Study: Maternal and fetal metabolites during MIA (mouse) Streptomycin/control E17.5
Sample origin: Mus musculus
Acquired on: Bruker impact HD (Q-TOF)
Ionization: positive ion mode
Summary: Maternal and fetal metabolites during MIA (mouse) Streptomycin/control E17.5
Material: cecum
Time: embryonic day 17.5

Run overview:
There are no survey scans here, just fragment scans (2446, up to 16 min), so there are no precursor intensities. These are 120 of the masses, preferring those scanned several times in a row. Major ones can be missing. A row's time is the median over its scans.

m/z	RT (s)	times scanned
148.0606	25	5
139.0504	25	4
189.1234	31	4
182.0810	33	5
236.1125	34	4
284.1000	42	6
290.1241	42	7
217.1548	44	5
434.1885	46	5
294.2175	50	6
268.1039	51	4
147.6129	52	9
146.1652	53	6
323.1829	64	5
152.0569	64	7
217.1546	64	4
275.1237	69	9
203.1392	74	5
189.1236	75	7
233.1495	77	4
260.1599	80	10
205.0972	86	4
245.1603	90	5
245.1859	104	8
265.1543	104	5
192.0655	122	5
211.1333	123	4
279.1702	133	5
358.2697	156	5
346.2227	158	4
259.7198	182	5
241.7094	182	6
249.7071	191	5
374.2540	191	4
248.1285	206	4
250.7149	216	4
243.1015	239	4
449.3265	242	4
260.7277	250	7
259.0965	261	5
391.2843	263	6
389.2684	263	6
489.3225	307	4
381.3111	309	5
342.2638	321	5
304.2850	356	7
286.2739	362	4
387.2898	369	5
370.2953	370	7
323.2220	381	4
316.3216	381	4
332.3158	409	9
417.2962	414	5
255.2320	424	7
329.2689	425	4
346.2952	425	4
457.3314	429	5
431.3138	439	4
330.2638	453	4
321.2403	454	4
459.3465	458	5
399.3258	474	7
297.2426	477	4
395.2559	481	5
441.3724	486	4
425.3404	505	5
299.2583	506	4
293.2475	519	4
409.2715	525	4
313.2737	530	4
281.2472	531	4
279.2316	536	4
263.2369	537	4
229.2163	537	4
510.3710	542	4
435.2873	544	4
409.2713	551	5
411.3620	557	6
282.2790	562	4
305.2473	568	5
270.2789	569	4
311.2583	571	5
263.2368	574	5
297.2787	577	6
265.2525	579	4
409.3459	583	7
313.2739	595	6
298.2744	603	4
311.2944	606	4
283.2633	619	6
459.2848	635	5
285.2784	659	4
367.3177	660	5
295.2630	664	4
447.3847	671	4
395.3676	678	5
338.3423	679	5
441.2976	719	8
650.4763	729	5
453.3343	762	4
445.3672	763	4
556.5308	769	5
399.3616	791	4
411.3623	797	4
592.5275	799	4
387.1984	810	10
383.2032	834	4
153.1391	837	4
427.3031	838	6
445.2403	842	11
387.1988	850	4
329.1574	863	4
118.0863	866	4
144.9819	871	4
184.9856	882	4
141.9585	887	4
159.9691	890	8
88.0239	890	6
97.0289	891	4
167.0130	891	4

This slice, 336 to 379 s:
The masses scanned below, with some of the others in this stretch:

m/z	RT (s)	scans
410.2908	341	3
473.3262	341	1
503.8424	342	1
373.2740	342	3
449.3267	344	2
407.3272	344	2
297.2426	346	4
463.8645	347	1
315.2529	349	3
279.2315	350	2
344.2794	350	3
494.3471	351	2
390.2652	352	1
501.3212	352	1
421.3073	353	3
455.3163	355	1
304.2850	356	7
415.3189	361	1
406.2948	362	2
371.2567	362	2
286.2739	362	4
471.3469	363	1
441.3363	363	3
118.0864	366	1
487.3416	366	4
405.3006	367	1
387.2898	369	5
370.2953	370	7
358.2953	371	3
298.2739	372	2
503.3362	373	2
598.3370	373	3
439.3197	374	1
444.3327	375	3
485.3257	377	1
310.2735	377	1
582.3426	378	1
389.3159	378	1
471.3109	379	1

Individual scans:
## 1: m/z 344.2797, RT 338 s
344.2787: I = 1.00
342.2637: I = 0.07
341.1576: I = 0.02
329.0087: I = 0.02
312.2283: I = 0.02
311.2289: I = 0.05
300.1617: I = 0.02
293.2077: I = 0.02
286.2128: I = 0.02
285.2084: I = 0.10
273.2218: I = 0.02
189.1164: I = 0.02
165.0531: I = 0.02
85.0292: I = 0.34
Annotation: Fragment formulas: 273.2218 C19H29O+, 85.0292 C4H5O2+. Ion formula C19H38NO4+; adduct and structure open. Class: Fatty Acyls.

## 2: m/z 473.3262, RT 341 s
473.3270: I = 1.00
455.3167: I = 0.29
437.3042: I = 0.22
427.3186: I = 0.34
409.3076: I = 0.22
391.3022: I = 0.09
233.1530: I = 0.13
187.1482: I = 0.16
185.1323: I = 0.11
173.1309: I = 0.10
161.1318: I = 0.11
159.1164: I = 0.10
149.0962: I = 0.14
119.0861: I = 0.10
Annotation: Neutral losses: H2O to 455.3167. Fragments: 455.3167 C29H43O4+, 437.3042 C29H41O3+, 187.1482 C14H19+. C29H45O5+; most likely C29H44O5 as [M+H]+. No structure assigned.

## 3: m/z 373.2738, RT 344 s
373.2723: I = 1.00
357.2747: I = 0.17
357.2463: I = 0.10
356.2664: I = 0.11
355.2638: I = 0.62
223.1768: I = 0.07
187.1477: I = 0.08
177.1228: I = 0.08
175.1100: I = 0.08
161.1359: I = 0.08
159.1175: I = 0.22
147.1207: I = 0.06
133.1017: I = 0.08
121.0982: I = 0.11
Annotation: Fragment formulas: 355.2638 C24H35O2+, 159.1175 C12H15+, 133.1017 C10H13+. Ion formula C24H37O3+; adduct and structure open. Class: Steroids and steroid derivatives.

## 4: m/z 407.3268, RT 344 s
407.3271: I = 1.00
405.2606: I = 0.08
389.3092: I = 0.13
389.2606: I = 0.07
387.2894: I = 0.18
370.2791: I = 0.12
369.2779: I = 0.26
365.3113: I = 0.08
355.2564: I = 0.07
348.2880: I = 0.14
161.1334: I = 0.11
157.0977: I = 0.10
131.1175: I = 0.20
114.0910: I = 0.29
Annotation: Low-mass fragments fit 157.0977 C7H13N2O2+. No confident formula. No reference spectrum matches.

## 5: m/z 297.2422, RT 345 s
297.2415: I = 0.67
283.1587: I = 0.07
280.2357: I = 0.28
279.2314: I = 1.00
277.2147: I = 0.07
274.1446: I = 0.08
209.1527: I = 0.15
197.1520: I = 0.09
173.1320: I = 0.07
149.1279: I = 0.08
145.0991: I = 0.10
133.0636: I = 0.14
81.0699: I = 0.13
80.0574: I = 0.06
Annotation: Ion formula C18H33O3+; adduct and structure open.

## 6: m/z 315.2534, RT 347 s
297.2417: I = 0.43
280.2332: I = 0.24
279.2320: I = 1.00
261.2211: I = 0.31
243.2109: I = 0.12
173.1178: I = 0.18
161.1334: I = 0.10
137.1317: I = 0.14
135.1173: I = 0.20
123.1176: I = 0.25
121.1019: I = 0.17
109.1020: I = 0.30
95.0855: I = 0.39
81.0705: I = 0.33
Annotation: Ion formula C18H35O4+; adduct and structure open.

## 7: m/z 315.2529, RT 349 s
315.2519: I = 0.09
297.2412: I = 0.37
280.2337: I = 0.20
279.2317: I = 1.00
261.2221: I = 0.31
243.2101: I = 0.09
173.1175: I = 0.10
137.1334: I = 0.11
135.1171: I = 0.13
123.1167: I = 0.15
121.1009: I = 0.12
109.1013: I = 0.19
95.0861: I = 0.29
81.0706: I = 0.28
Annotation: Fragment formulas: 279.2317 C18H31O2+, 261.2221 C18H29O+, 95.0861 C7H11+. Ion formula C18H35O4+; adduct and structure open.

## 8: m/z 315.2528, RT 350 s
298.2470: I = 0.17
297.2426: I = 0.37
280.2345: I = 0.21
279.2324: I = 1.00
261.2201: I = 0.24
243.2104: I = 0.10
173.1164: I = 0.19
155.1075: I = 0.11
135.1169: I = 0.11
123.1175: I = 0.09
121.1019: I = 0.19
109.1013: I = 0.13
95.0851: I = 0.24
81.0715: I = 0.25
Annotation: Ion formula C18H35O4+; adduct and structure open.

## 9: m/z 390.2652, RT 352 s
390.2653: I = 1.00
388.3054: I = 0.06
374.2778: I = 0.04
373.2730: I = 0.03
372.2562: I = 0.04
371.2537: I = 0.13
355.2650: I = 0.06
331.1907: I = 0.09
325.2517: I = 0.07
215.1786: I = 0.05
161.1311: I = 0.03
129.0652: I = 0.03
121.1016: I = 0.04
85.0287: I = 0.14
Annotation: Low-mass fragments fit 121.1016 C9H13+, 85.0287 C4H5O2+. No confident formula. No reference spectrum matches.

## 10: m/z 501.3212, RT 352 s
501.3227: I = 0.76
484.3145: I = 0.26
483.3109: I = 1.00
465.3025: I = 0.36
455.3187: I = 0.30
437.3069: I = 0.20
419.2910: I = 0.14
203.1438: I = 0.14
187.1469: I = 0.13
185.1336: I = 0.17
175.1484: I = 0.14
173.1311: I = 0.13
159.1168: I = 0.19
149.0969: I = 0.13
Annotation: Ion formula C30H45O6+; adduct and structure open.

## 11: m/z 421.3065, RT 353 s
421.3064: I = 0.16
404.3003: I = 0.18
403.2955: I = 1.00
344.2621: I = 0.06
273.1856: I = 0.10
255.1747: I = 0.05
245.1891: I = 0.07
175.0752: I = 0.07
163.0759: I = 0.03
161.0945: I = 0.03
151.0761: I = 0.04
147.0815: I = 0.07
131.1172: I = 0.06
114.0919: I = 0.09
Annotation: Ion formula C24H41N2O4+; adduct and structure open.

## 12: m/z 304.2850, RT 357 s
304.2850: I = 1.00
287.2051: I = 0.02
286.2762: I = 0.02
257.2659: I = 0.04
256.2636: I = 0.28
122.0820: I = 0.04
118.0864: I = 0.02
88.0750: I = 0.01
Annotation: Assigned product ions: 256.2636 C16H34NO+, 122.0820 C4H12NO3+, 118.0864 C5H12NO2+. Tentatively N,N-bis(2-hydroxyethyl)tridecan-1-amine oxide, CCCCCCCCCCCCC[N+]([O-])(CCO)CCO or a related isomer (C17H37NO3, [M+H]+). Class: Organonitrogen compounds.
Possible structures for C17H37NO3 [M+H]+ (probability):
- N,N-bis(2-hydroxyethyl)tridecan-1-amine oxide, CCCCCCCCCCCCC[N+]([O-])(CCO)CCO (0.40)
- other (0.60)

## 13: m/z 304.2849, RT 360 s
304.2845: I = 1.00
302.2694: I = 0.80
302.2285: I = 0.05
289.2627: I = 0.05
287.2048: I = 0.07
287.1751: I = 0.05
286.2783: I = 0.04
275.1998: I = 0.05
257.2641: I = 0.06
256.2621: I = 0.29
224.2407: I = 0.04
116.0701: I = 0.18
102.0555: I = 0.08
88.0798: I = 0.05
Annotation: Ion formula probably C17H38NO3+. A better scan would help confirm this.

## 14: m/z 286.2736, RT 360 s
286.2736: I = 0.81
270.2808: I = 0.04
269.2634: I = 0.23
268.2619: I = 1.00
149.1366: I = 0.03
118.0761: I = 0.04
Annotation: Ion formula C17H36NO2+; adduct and structure open. A better scan would help confirm this.

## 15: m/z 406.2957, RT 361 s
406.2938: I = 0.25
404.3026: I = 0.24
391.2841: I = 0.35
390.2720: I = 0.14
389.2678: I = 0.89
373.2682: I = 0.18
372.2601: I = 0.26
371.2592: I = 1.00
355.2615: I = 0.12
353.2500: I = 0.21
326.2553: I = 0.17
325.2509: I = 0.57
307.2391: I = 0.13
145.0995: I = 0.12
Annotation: Neutral losses: H2O + NH3 to 371.2592. Ion formula C24H40NO4+; adduct and structure open. A better scan would help confirm this.

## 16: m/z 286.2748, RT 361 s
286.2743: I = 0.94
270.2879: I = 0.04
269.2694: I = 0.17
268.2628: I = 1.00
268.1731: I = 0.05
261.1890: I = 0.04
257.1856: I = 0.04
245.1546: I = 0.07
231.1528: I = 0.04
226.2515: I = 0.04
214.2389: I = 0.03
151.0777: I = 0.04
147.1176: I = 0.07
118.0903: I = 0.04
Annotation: Ion formula probably C17H36NO2+.
Possible structures for C17H35NO2 [M+H]+ (probability):
- 3-dehydro-15-methylhexadecasphinganine, CC(C)CCCCCCCCCCCC(=O)C(N)CO (0.07)
- other (0.93)

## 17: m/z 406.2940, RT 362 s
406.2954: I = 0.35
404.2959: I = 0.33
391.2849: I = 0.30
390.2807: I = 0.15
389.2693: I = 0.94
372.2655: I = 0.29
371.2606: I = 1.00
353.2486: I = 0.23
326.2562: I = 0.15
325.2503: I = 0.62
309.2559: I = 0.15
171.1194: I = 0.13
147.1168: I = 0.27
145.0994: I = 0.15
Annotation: Ion formula C24H40NO4+; adduct and structure open. A better scan would help confirm this.

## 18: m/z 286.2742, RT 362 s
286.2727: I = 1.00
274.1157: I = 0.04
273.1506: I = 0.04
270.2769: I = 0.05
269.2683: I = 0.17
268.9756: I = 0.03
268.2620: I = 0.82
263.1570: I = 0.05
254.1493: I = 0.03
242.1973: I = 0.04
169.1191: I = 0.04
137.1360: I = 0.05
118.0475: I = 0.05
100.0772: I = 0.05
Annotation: Ion formula C17H36NO2+; adduct and structure open.

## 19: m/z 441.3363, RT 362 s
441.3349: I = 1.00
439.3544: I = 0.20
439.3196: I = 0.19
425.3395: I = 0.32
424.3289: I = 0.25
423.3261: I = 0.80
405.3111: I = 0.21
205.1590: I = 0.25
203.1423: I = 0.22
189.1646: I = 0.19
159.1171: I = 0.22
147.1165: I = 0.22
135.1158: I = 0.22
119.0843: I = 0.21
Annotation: Neutral losses: H2O to 423.3261. Ion formula C29H45O3+; adduct and structure open.

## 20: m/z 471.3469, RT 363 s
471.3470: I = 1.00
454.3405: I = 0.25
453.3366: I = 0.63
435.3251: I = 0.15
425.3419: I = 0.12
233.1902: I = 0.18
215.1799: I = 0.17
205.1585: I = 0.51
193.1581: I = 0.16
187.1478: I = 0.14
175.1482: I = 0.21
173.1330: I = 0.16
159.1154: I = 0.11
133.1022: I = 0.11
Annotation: Neutral losses: H2O to 453.3366, 2 H2O to 435.3251, CH2O2 to 425.3419. Fragments: 453.3366 C30H45O3+, 205.1585 C14H21O+. C30H47O4+; most likely C30H46O4 as [M+H]+. No structure assigned.
Possible structures for C30H46O4 [M+H]+ (probability):
- C=C(C)C1CCC2(C(=O)O)CCC3(C)C(CCC4C5(C)CCC(=O)C(C)(C)C5C(O)CC43C)C12 (0.18)
- other (0.82)

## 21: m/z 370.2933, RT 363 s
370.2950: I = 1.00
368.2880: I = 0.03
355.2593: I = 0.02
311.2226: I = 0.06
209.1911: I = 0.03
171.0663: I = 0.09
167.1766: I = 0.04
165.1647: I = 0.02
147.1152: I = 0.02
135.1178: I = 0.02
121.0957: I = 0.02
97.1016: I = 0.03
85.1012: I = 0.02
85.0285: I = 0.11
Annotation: [M+H]+ of CAR 14:1, C21H39NO4 (rule-based lipid annotation). The chain is known only by its carbons and double bonds.

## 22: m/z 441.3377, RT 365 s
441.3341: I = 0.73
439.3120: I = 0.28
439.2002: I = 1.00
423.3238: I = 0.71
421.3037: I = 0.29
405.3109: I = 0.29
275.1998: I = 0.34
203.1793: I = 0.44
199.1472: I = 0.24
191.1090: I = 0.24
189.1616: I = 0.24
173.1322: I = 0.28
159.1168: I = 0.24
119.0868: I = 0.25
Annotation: Ion formula probably C29H45O3+. A better scan would help confirm this.

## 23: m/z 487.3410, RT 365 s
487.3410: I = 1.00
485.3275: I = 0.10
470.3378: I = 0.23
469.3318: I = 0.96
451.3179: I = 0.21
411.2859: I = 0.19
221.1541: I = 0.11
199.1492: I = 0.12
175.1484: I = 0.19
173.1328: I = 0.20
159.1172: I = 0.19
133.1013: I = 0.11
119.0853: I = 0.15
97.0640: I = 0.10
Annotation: Neutral losses: H2O to 469.3318. C30H47O5+; most likely C30H46O5 as [M+H]+. No structure assigned.

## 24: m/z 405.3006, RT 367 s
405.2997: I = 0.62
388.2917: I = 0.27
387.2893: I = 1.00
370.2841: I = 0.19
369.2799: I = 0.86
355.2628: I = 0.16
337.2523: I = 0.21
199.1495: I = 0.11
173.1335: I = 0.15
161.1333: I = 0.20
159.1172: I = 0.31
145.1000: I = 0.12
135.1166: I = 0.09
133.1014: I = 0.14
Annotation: Assigned ions: 387.2893 C25H39O3+, 369.2799 C25H37O2+, 159.1172 C12H15+. C25H41O4+; most likely C25H40O4 as [M+H]+. No structure assigned. Class: Steroids and steroid derivatives.

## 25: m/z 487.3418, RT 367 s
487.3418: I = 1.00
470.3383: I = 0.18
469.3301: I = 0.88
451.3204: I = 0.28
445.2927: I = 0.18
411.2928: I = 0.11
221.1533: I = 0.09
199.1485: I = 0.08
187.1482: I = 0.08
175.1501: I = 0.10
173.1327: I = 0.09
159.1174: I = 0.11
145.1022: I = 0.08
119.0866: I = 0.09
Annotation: Neutral losses: 2 H2O to 451.3204. Fragments: 469.3301 C30H45O4+, 451.3204 C30H43O3+. C30H47O5+; most likely C30H46O5 as [M+H]+. No structure assigned.
Possible structures for C30H46O5 [M+H]+ (probability):
- Quillaic acid, CC1(C)CCC2(C(=O)O)C(O)CC3(C)C(=CCC4C5(C)CCC(O)C(C)(C=O)C5CCC43C)C2C1 (0.44)
- actinidic acid, C=C1CCC2(C(=O)O)CCC3(C)C(=CCC4C5(C)CC(O)C(O)C(C)(CO)C5CCC43C)C2C1C (0.04)
- other (0.52)

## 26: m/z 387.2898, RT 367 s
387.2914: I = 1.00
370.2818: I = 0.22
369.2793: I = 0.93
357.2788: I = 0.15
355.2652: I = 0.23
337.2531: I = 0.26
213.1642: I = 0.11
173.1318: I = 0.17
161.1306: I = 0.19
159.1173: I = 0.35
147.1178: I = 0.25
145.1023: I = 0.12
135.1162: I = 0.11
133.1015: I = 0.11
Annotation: Elutes with scan 24, and the two masses fit one molecule, C25H40O4, as [M+H]+ there and [M+H-H2O]+ here. Without that clue: Neutral losses: H2O to 369.2793, CH2O to 357.2788. Likely COC(=O)CCC(C)C1CCC2C3C(O)C(O)C4CC(O)CCC4(C)C3CCC12C or a close isomer (C25H42O5, [M+H-2H2O]+). Class: Steroids and steroid derivatives.
Possible structures (probability):
- COC(=O)CCC(C)C1CCC2C3C(O)C(O)C4CC(O)CCC4(C)C3CCC12C as [M+H-2H2O]+ (0.23)
- COC(=O)CCC(C)C1CCC2C3C(O)CC4(O)CC(O)CCC4(C)C3CCC12C as [M+H-2H2O]+ (0.08)
- COC(=O)CCC(C)C1CCC2C3CC(=O)C4CC(O)CCC4(C)C3CCC12C as [M+H-H2O]+ (0.04)
- other (0.65)

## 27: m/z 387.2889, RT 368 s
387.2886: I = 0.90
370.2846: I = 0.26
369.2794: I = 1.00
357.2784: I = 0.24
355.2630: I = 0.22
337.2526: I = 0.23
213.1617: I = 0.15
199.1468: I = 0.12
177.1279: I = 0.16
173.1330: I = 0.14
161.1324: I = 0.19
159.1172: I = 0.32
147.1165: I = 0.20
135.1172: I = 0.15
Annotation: Elutes with scan 24, and the two masses fit one molecule, C25H40O4, as [M+H]+ there and [M+H-H2O]+ here. The ion is then C25H39O3+.

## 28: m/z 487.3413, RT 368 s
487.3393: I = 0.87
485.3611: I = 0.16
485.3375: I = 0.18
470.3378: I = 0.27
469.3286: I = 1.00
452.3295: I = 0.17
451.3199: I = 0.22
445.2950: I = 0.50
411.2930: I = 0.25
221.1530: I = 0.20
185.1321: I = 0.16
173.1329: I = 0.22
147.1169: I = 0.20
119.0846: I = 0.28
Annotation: Neutral losses: 2 H2O to 451.3199, C3H6 to 445.2950. Ion formula C30H47O5+; adduct and structure open.
Possible structures for C30H46O5 [M+H]+ (probability):
- Quillaic acid, CC1(C)CCC2(C(=O)O)C(O)CC3(C)C(=CCC4C5(C)CCC(O)C(C)(C=O)C5CCC43C)C2C1 (0.11)
- actinidic acid, C=C1CCC2(C(=O)O)CCC3(C)C(=CCC4C5(C)CC(O)C(O)C(C)(CO)C5CCC43C)C2C1C (0.03)
- other (0.86)

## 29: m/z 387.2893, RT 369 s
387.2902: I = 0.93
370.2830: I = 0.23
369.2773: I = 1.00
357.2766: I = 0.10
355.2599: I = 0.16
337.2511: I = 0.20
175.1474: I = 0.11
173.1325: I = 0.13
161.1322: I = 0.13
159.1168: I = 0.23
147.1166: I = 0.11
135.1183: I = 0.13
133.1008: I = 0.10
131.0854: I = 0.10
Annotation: Elutes with scan 24, and the two masses fit one molecule, C25H40O4, as [M+H]+ there and [M+H-H2O]+ here. So this ion is probably C25H39O3+.

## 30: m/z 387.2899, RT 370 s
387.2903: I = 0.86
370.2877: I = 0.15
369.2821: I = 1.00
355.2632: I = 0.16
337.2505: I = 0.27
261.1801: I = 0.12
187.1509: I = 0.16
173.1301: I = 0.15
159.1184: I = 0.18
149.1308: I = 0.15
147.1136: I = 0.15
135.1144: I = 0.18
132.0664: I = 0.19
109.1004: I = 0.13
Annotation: Appears at about the same time as scan 24, and together they fit one molecule, C25H40O4, as [M+H]+ there and [M+H-H2O]+ here. The ion is then C25H39O3+.

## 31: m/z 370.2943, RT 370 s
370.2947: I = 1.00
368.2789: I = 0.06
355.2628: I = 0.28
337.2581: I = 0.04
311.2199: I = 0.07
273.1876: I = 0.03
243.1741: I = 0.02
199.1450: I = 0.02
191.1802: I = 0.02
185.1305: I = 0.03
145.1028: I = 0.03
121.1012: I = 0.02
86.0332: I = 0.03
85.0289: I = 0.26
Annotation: Assigned ions: 191.1802 C14H23+, 85.0289 C4H5O2+. Ion formula probably C21H40NO4+.

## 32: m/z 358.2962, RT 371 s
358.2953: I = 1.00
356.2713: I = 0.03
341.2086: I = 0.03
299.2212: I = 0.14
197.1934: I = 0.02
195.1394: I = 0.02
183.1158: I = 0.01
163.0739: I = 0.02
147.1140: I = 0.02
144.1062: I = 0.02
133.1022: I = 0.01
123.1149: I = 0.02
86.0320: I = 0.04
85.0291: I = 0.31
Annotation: Ion formula probably C20H40NO4+. A better scan would help confirm this.

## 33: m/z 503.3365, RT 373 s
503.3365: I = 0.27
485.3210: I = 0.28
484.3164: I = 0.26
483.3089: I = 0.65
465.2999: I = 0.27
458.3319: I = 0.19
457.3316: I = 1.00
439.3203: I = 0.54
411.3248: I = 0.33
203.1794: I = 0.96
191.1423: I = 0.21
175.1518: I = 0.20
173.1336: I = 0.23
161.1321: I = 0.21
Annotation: Neutral losses: CH2O2 to 457.3316, CH2O2 + H2O to 439.3203. Fragment formulas: 457.3316 C29H45O4+, 439.3203 C29H43O3+, 203.1794 C15H23+. Likely Medicagenic acid, CC1(C)CCC2(C(=O)O)CCC3(C)C(=CCC4C5(C)CC(O)C(O)C(C)(C(=O)O)C5CCC43C)C2C1 or a close isomer (C30H46O6, [M+H]+).
Possible structures for C30H46O6 [M+H]+ (probability):
- Medicagenic acid, CC1(C)CCC2(C(=O)O)CCC3(C)C(=CCC4C5(C)CC(O)C(O)C(C)(C(=O)O)C5CCC43C)C2C1 (0.47)
- CC1CCC2(C(=O)O)CCC3(C(=O)O)C(=CCC4C5(C)CC(O)C(O)C(C)(C)C5CCC43C)C2C1C (0.05)
- CC1CCC2(C(=O)O)CCC3(C)C(=CCC4C5(C)CC(O)C(O)C(C)(C(=O)O)C5CCC43C)C2C1C (in silico) (0.03)
- other (0.45)

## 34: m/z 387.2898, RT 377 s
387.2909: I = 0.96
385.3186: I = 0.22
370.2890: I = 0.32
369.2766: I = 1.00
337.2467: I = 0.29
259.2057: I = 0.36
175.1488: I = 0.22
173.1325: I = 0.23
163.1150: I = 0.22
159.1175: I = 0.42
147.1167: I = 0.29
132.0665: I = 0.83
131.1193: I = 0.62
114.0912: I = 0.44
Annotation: Elutes with scan 24, and the two masses fit one molecule, C25H40O4, as [M+H]+ there and [M+H-H2O]+ here. The ion is then C25H39O3+.

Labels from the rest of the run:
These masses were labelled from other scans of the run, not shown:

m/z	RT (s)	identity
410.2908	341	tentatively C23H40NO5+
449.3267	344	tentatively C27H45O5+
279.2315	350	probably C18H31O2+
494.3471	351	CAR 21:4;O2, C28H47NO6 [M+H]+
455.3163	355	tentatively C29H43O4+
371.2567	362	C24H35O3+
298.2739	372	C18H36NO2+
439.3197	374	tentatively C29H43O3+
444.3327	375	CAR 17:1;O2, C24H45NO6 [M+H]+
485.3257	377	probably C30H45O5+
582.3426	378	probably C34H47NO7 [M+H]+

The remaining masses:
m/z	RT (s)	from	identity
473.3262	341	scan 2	probably C29H44O5 [M+H]+
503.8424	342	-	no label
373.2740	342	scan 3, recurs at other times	C24H37O3+ (perhaps background, or a peak's tail)
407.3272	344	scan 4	no label
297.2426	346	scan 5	C18H33O3+
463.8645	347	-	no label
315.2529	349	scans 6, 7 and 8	C18H35O4+
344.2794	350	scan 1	C19H38NO4+
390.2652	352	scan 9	no label
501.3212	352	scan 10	C30H45O6+
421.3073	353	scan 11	C24H41N2O4+
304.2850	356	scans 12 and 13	tentatively N,N-bis(2-hydroxyethyl)tridecan-1-amine oxide or an isomer, C17H37NO3 [M+H]+, usually a lab contaminant
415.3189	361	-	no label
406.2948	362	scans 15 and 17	probably C24H40NO4+
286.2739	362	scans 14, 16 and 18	probably C17H36NO2+
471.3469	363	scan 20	probably C30H46O4 [M+H]+
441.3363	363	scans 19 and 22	probably C29H45O3+
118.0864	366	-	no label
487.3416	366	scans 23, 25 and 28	probably C30H46O5 [M+H]+
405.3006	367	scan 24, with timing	probably [M+H-H2O]+ of the molecule that gives 387.2898 (C25H42O5)
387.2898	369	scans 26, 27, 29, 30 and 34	likely COC(=O)CCC(C)C1CCC2C3C(O)C(O)C4CC(O)CCC4(C)C3CCC12C or an isomer, C25H42O5 [M+H-2H2O]+
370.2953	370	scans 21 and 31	CAR 14:1, C21H39NO4 [M+H]+
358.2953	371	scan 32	tentatively C20H40NO4+
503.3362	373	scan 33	likely Medicagenic acid or an isomer, C30H46O6 [M+H]+
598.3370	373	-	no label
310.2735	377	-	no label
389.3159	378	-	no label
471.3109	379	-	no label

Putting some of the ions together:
- At 369 s, 2 masses probably come from one molecule, likely COC(=O)CCC(C)C1CCC2C3C(O)C(O)C4CC(O)CCC4(C)C3CCC12C or an isomer (C25H42O5): 387.2898 [M+H-2H2O]+ and 405.3006 [M+H-H2O]+.